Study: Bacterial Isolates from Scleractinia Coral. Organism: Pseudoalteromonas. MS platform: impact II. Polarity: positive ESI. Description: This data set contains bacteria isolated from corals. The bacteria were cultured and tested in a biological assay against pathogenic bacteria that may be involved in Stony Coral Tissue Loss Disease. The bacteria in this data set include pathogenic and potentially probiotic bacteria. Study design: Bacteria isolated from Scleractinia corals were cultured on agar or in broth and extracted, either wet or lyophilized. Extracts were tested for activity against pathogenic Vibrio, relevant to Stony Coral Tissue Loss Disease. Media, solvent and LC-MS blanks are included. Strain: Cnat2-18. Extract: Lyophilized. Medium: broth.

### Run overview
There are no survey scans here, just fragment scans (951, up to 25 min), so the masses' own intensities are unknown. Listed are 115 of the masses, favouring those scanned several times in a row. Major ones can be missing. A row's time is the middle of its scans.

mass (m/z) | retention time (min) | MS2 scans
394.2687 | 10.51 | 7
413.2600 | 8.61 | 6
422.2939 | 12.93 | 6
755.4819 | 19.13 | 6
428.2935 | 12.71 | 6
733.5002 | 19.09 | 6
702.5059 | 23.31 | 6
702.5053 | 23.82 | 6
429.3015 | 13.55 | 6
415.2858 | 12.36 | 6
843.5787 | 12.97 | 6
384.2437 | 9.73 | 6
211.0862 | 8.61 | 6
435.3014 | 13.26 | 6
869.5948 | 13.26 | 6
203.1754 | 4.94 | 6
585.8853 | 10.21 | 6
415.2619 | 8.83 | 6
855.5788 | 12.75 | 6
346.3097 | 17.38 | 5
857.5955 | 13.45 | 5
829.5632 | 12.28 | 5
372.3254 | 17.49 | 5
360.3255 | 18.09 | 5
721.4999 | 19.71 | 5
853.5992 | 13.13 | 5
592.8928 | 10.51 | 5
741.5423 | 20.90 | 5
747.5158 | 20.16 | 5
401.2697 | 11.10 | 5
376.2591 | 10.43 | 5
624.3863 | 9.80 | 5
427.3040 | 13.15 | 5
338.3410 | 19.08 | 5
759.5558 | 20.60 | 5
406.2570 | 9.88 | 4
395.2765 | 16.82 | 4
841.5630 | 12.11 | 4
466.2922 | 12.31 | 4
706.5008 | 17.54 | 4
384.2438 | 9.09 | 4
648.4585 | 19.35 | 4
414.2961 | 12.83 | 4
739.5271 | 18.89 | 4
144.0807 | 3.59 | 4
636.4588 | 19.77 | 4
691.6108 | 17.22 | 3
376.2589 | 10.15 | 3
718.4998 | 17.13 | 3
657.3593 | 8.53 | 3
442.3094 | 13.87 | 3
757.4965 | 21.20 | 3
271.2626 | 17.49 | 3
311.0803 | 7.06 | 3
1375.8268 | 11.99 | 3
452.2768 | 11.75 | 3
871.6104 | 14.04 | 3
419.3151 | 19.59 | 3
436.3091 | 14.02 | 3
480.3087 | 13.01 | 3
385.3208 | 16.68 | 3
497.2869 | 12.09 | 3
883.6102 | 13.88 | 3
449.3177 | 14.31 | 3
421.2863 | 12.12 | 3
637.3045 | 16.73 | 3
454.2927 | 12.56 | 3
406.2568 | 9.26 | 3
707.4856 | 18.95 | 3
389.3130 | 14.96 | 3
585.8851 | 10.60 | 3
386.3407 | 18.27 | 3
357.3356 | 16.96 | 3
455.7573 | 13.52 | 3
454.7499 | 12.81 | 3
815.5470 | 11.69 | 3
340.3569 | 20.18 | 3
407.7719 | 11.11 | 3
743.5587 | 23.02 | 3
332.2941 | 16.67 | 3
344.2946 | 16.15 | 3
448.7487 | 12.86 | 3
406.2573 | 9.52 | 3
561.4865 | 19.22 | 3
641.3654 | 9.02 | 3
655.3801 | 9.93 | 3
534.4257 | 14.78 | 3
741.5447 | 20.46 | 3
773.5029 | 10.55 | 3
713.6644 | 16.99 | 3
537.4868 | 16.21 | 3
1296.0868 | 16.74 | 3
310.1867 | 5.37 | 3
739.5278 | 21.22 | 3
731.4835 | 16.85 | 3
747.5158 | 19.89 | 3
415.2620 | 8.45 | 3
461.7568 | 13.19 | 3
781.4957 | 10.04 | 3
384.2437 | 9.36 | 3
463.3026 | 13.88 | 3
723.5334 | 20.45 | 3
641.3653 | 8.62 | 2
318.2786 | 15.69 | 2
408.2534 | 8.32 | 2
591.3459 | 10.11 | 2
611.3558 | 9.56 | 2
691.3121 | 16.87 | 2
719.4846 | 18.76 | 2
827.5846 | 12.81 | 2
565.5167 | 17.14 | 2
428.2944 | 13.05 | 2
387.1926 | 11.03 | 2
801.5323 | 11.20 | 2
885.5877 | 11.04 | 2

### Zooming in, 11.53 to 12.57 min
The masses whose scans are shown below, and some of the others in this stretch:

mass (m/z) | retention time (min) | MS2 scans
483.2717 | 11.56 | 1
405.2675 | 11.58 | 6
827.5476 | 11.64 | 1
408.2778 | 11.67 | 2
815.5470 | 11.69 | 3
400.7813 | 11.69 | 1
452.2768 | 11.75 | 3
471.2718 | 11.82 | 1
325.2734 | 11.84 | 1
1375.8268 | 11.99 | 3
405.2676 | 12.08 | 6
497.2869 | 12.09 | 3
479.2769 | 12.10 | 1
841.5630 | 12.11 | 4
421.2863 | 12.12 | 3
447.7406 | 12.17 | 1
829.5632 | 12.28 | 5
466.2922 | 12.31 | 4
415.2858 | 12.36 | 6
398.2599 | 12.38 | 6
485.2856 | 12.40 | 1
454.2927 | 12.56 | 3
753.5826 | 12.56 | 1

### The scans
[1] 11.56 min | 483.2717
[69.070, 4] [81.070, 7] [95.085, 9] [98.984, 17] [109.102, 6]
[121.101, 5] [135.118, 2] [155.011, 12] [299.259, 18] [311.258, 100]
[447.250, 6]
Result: A weak lead: LPG 16:1, C22H43O9P, [M+H]+. (p = 0.50).
Peak formulas, by exact mass:
  m/z 81.070 C6H9+
  m/z 95.085 C7H11+
  m/z 98.984 H4O4P+
  m/z 109.102 C8H13+
  m/z 121.101 C9H13+
  m/z 155.011 C3H8O5P+
  m/z 299.259 C18H35O3+ (C4H9O6P lost)
  m/z 311.258 C19H35O3+ (C3H9O6P lost)
  m/z 447.250 C22H40O7P+ (2 H2O lost)

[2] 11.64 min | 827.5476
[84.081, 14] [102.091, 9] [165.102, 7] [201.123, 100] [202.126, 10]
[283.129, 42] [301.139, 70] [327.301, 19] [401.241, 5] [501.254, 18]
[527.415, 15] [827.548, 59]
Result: Small ions: 102.091 C5H12NO+, 84.081 C5H10N+.

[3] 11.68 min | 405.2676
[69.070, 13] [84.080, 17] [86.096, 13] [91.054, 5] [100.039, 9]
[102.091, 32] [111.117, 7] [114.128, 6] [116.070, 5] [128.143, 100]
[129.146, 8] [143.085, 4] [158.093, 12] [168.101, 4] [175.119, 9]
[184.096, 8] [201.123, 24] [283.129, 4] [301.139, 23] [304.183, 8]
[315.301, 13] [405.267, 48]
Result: Small ions: 158.093 C6H12N3O2+, 128.143 C8H18N+, 114.128 C7H16N+, 111.117 C8H15+, 102.091 C5H12NO+, 100.039 C4H6NO2+, 86.096 C5H12N+, 84.080 C5H10N+, 69.070 C5H9+.

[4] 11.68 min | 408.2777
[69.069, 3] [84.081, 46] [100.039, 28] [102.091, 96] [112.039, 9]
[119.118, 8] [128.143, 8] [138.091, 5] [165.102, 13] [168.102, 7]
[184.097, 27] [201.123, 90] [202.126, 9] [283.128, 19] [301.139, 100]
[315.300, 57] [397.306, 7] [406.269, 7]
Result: Small ions: 165.102 C9H13N2O+, 138.091 C8H12NO+, 128.143 C8H18N+, 119.118 C5H15N2O+, 112.039 C5H6NO2+, 102.091 C5H12NO+, 100.039 C4H6NO2+, 84.081 C5H10N+.

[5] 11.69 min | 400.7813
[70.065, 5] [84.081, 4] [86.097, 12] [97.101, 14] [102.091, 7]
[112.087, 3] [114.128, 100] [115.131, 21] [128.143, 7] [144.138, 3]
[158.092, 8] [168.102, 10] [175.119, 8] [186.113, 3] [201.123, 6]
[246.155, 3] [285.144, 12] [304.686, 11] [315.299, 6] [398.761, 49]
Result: Small ions: 168.102 C9H14NO2+, 158.092 C6H12N3O2+, 128.143 C8H18N+, 114.128 C7H16N+, 102.091 C5H12NO+, 97.101 C7H13+, 86.097 C5H12N+, 70.065 C4H8N+.

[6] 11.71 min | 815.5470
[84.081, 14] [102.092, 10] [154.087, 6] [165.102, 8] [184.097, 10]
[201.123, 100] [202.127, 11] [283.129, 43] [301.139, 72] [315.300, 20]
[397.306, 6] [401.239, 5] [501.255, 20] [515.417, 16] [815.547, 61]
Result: Small ions: 165.102 C9H13N2O+, 102.092 C5H12NO+, 84.081 C5H10N+.

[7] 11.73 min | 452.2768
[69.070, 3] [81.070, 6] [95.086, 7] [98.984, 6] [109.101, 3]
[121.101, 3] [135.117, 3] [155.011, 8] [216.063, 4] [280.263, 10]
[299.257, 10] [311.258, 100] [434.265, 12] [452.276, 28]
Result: LPE 16:1, C21H42NO7P, [M+H]+; lysophosphatidylethanolamine by its class-specific fragments. The chain is known only by its carbons and double bonds.
Peak formulas, by exact mass:
  m/z 81.070 C6H9+
  m/z 95.086 C7H11+
  m/z 98.984 H4O4P+
  m/z 155.011 C3H8O5P+
  m/z 280.263 C18H34NO+ (C3H9O6P lost)
  m/z 299.257 C18H35O3+ (C3H8NO4P lost)
  m/z 311.258 C19H35O3+ (C2H8NO4P lost)
  m/z 434.265 C21H41NO6P+ (H2O lost)
  m/z 452.276 C21H43NO7P+ (precursor)

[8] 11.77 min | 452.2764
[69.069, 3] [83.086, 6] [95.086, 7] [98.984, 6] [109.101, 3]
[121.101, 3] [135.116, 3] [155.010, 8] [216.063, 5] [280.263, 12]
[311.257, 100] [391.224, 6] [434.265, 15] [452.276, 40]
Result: Fragments are those of a lysophosphatidylethanolamine. Mass fits LPE 16:1, C21H42NO7P, as [M+H]+. The chain is known only by its carbons and double bonds.
Peak formulas, by exact mass:
  m/z 83.086 C6H11+
  m/z 95.086 C7H11+
  m/z 98.984 H4O4P+
  m/z 155.010 C3H8O5P+
  m/z 216.063 C5H15NO6P+
  m/z 280.263 C18H34NO+ (C3H9O6P lost)
  m/z 311.257 C19H35O3+ (C2H8NO4P lost)
  m/z 391.224 C19H36O6P+ (C2H7NO lost)
  m/z 452.276 C21H43NO7P+ (precursor)

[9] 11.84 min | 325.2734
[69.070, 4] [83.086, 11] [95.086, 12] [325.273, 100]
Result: Likely formula C20H36O3 ([M+H]+, ion C20H37O3+). (p = 0.80).
Peak formulas, by exact mass:
  m/z 69.070 C5H9+
  m/z 83.086 C6H11+
  m/z 95.086 C7H11+
  m/z 325.273 C20H37O3+ (precursor)
Chance of each structure for C20H36O3 [M+H]+:
  CC(=O)OC1CCCC2(C)C(C(C)CCCC(C)(C)O)CCC12 (0.07)
  CC(=O)OC1(C(C)CCCC(C)(C)O)CCC2CCCCC21C (0.03)
  something else (0.90)

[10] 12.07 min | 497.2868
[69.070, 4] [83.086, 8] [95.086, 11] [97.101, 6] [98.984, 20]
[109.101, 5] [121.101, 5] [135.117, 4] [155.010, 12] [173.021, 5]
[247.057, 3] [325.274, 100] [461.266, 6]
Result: Likely formula C23H45O9P ([M+H]+, ion C23H46O9P+). (p = 0.98). Class: Glycerophospholipids.
Peak formulas, by exact mass:
  m/z 83.086 C6H11+
  m/z 95.086 C7H11+
  m/z 97.101 C7H13+
  m/z 98.984 H4O4P+
  m/z 109.101 C8H13+
  m/z 121.101 C9H13+
  m/z 155.010 C3H8O5P+
  m/z 173.021 C3H10O6P+
  m/z 325.274 C20H37O3+ (C3H9O6P lost)
  m/z 461.266 C23H42O7P+ (2 H2O lost)

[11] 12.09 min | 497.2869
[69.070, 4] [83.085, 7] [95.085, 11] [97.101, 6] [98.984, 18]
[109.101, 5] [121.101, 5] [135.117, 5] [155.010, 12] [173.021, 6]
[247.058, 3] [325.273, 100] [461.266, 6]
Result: Likely formula C23H45O9P ([M+H]+, ion C23H46O9P+). (p = 0.98). Class: Glycerophospholipids.
Peak formulas, by exact mass:
  m/z 83.085 C6H11+
  m/z 95.085 C7H11+
  m/z 97.101 C7H13+
  m/z 98.984 H4O4P+
  m/z 109.101 C8H13+
  m/z 121.101 C9H13+
  m/z 135.117 C10H15+
  m/z 155.010 C3H8O5P+
  m/z 173.021 C3H10O6P+
  m/z 325.273 C20H37O3+ (C3H9O6P lost)
  m/z 461.266 C23H42O7P+ (2 H2O lost)

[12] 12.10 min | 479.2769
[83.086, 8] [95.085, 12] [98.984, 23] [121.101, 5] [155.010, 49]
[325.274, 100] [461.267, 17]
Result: Elutes with scan 10, and the two masses fit one molecule, C23H45O9P, as [M+H]+ there and [M+H-H2O]+ here. That would make the ion C23H44O8P+.
Peak formulas, by exact mass:
  m/z 83.086 C6H11+
  m/z 95.085 C7H11+
  m/z 98.984 H4O4P+
  m/z 121.101 C9H13+
  m/z 155.010 C3H8O5P+
  m/z 325.274 C20H37O3+ (C3H7O5P lost)
  m/z 461.267 C23H42O7P+ (H2O lost)

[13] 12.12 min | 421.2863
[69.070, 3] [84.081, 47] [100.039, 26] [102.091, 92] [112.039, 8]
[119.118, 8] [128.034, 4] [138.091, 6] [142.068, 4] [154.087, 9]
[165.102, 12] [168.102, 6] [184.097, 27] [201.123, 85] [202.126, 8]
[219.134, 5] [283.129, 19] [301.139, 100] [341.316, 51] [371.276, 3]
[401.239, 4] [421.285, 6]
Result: Small ions: 165.102 C9H13N2O+, 138.091 C8H12NO+, 119.118 C5H15N2O+, 112.039 C5H6NO2+, 102.091 C5H12NO+, 100.039 C4H6NO2+, 84.081 C5H10N+.

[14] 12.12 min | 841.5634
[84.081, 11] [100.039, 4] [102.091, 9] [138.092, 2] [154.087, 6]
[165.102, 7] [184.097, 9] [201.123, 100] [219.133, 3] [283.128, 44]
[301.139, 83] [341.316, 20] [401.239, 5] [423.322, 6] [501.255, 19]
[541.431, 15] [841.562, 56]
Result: Small ions: 165.102 C9H13N2O+, 154.087 C8H12NO2+, 102.091 C5H12NO+, 84.081 C5H10N+.

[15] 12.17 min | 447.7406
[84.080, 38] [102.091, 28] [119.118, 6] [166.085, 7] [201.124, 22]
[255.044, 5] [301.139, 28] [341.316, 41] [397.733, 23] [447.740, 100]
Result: Small ions: 119.118 C5H15N2O+, 102.091 C5H12NO+, 84.080 C5H10N+.

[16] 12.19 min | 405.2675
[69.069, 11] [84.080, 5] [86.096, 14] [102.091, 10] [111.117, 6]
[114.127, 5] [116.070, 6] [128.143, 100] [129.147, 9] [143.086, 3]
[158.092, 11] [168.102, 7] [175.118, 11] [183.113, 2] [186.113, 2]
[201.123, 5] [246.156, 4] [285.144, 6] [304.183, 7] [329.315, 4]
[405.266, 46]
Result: Small ions: 158.092 C6H12N3O2+, 128.143 C8H18N+, 114.127 C7H16N+, 111.117 C8H15+, 102.091 C5H12NO+, 86.096 C5H12N+, 84.080 C5H10N+.

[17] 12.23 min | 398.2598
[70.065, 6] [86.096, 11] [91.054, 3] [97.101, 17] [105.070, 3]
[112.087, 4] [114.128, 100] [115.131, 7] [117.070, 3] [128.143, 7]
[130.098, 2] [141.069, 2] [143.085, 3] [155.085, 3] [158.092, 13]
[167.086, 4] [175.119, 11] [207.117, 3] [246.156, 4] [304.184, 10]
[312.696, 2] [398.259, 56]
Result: Small ions: 158.092 C6H12N3O2+, 128.143 C8H18N+, 114.128 C7H16N+, 97.101 C7H13+, 86.096 C5H12N+, 70.065 C4H8N+.

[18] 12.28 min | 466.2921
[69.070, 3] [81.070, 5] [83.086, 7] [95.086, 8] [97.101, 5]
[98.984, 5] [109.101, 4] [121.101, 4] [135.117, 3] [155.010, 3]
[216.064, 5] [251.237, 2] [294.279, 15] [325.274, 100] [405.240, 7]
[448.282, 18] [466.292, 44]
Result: lysophosphatidylethanolamine; LPE 17:1; C22H44NO7P; [M+H]+. Double-bond position and branching are not determined.
Peak formulas, by exact mass:
  m/z 81.070 C6H9+
  m/z 83.086 C6H11+
  m/z 95.086 C7H11+
  m/z 97.101 C7H13+
  m/z 98.984 H4O4P+
  m/z 109.101 C8H13+
  m/z 121.101 C9H13+
  m/z 216.064 C5H15NO6P+
  m/z 294.279 C19H36NO+ (C3H9O6P lost)
  m/z 325.274 C20H37O3+ (C2H8NO4P lost)
  m/z 405.240 C20H38O6P+ (C2H7NO lost)
  m/z 448.282 C22H43NO6P+ (H2O lost)
  m/z 466.292 C22H45NO7P+ (precursor)

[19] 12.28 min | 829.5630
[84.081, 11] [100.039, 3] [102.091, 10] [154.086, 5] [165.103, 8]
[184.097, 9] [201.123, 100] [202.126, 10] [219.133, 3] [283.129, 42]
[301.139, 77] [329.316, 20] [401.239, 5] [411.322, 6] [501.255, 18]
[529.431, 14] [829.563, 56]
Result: Likely formula C41H76N6O11 ([M+H]+, ion C41H77N6O11+). (p = 0.81).
Peak formulas, by exact mass:
  m/z 84.081 C5H10N+
  m/z 102.091 C5H12NO+
  m/z 154.086 C8H12NO2+
  m/z 165.103 C9H13N2O+
  m/z 184.097 C9H14NO3+
  m/z 201.123 C9H17N2O3+
  m/z 283.129 C13H19N2O5+
  m/z 301.139 C13H21N2O6+
  m/z 329.316 C19H41N2O2+
  m/z 411.322 C23H43N2O4+
  m/z 501.255 C22H37N4O9+
  m/z 529.431 C28H57N4O5+
  m/z 829.563 C41H77N6O11+ (precursor)
Chance of each structure for C41H76N6O11 [M+H]+:
  CCCCCCCCCCCCCC(=O)NCCCCCN(O)C(=O)CCC(=O)NCCCCCN(O)C(=O)CCC(=O)NCCCCCN(O)C(=O)CCC(=O)O (in silico) (0.14)
  CC(C)CCCCCCCCCCC(=O)N(O)CCCCCNC(=O)CCC(=O)N(O)CCCCCNC(=O)CCC(=O)N(O)CCCCCNC(=O)CCC(=O)O (in silico) (0.03)
  something else (0.83)

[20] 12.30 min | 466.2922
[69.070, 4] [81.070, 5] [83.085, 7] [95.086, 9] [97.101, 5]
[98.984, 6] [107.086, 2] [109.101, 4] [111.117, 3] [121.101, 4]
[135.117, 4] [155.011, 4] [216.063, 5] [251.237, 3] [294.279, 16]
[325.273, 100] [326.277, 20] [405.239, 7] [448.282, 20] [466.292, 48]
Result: Lipid: LPE 17:1 (C22H44NO7P, [M+H]+).
Peak formulas, by exact mass:
  m/z 81.070 C6H9+
  m/z 83.085 C6H11+
  m/z 95.086 C7H11+
  m/z 97.101 C7H13+
  m/z 98.984 H4O4P+
  m/z 109.101 C8H13+
  m/z 216.063 C5H15NO6P+
  m/z 294.279 C19H36NO+ (C3H9O6P lost)
  m/z 325.273 C20H37O3+ (C2H8NO4P lost)
  m/z 405.239 C20H38O6P+ (C2H7NO lost)
  m/z 448.282 C22H43NO6P+ (H2O lost)
  m/z 466.292 C22H45NO7P+ (precursor)

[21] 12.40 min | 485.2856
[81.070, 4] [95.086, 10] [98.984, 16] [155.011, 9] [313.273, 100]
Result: A weak lead: LPG 16:0, C22H45O9P, [M+H]+. (p = 0.70).
Peak formulas, by exact mass:
  m/z 81.070 C6H9+
  m/z 95.086 C7H11+
  m/z 98.984 H4O4P+
  m/z 155.011 C3H8O5P+
  m/z 313.273 C19H37O3+ (C3H9O6P lost)

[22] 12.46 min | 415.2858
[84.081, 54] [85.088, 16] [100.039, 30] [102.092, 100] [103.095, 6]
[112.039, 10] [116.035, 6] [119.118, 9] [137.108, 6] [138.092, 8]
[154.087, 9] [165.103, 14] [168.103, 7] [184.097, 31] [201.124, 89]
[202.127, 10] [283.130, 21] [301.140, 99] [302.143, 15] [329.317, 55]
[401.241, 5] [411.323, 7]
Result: Small ions: 165.103 C9H13N2O+, 137.108 C8H13N2+, 119.118 C5H15N2O+, 116.035 C4H6NO3+, 112.039 C5H6NO2+, 102.092 C5H12NO+, 100.039 C4H6NO2+, 84.081 C5H10N+.

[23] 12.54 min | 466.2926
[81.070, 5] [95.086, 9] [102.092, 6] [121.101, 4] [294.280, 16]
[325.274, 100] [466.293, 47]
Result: Lipid: LPE 17:1 (C22H44NO7P, [M+H]+).
Peak formulas, by exact mass:
  m/z 81.070 C6H9+
  m/z 95.086 C7H11+
  m/z 102.092 C5H12NO+
  m/z 325.274 C20H37O3+ (C2H8NO4P lost)
  m/z 466.293 C22H45NO7P+ (precursor)

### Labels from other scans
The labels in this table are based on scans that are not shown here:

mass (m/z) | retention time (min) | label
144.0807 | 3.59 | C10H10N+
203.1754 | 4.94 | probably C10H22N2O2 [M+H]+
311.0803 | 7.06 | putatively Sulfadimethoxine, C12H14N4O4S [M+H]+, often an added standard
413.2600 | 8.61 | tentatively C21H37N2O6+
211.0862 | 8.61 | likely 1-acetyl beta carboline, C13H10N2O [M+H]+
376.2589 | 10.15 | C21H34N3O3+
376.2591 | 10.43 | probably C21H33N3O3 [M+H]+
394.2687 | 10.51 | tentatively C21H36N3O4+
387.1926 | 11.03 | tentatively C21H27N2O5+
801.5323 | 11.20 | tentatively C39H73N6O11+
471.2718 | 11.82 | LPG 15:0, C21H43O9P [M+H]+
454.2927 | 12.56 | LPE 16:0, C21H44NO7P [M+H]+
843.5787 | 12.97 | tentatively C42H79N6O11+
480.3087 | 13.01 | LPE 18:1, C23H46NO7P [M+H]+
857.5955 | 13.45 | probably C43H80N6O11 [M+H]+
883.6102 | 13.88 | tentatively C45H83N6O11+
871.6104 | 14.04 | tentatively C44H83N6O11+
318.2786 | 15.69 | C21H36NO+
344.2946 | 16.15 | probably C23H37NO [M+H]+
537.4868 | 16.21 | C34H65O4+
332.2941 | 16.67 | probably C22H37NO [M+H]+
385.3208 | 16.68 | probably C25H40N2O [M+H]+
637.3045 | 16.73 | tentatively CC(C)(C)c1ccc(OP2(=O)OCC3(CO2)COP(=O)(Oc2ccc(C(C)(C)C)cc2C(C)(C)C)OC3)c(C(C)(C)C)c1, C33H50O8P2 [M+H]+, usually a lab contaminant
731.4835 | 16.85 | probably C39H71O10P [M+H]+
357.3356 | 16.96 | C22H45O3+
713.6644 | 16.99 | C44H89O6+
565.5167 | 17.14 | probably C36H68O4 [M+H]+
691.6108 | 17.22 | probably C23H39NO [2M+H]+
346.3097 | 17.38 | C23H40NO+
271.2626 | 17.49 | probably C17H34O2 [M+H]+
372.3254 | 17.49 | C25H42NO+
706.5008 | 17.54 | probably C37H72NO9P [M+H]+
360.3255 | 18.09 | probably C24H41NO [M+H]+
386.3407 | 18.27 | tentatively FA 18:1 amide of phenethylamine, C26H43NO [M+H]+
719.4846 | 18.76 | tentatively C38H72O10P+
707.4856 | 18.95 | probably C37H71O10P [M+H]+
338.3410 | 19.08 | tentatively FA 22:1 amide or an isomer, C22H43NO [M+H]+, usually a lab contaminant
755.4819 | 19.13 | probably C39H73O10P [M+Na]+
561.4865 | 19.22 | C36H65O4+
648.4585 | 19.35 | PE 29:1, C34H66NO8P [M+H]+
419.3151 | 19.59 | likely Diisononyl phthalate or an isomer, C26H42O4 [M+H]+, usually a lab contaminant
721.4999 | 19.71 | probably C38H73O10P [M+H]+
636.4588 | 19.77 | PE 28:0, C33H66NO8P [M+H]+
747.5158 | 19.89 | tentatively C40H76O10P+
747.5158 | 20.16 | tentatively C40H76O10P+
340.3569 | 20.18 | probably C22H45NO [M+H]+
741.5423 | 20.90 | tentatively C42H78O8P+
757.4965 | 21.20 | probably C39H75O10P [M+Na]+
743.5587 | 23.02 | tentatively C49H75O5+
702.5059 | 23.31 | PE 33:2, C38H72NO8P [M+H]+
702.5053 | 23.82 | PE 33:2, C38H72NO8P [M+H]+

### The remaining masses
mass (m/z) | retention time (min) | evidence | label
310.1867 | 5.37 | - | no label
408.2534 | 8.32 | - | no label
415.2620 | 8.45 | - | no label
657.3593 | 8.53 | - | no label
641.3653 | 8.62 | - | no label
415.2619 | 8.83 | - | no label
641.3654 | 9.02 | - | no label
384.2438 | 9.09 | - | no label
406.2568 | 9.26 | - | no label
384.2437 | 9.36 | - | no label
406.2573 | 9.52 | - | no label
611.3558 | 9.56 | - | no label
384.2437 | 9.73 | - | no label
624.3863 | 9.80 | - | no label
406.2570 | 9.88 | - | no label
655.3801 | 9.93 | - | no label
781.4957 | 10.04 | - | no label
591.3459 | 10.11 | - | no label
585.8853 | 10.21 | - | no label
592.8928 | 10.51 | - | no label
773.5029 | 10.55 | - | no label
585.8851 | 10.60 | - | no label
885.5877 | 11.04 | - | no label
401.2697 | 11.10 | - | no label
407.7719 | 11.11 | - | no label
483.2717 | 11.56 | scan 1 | tentatively LPG 16:1, C22H43O9P [M+H]+
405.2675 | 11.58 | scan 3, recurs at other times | no label (perhaps background, or a peak's tail)
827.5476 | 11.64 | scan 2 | no label
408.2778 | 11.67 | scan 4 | no label
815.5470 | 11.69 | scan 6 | no label
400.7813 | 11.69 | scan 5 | no label
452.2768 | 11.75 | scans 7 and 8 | LPE 16:1, C21H42NO7P [M+H]+
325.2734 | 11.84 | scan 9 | probably C20H36O3 [M+H]+
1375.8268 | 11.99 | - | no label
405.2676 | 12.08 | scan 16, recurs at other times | no label (perhaps background, or a peak's tail)
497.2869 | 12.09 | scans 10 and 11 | probably C23H45O9P [M+H]+
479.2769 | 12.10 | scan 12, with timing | probably [M+H-H2O]+ of the molecule that gives 497.2869 (C23H45O9P)
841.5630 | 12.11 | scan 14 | no label
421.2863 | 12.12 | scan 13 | no label
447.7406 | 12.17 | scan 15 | no label
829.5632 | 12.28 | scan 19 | probably C41H76N6O11 [M+H]+
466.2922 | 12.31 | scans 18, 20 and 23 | LPE 17:1, C22H44NO7P [M+H]+
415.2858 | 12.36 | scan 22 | no label
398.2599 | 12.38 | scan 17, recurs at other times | no label (perhaps background, or a peak's tail)
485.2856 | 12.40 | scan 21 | tentatively LPG 16:0, C22H45O9P [M+H]+
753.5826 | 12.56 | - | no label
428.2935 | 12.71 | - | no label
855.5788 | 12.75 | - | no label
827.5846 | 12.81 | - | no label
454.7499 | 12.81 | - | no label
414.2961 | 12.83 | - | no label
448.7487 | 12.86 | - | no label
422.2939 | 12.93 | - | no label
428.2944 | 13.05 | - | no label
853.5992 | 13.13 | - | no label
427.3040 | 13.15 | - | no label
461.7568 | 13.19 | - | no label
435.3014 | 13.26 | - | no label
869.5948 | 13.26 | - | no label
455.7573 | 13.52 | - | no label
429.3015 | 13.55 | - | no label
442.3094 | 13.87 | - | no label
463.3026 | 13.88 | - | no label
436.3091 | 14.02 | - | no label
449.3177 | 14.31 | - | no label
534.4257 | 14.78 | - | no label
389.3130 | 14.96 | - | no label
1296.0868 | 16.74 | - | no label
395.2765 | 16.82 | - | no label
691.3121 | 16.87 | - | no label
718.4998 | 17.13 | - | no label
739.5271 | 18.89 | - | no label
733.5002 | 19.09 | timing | probably [M+H]+ of the molecule that gives 755.4819 (C39H73O10P)
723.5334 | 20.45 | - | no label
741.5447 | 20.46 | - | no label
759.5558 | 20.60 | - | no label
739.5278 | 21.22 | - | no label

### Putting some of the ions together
- At 12.09 min, 2 masses probably come from one molecule, C23H45O9P: 497.2869 [M+H]+ and 479.2769 [M+H-H2O]+.
- At 19.13 min, 2 masses probably come from one molecule, C39H73O10P: 755.4819 [M+Na]+ and 733.5002 [M+H]+.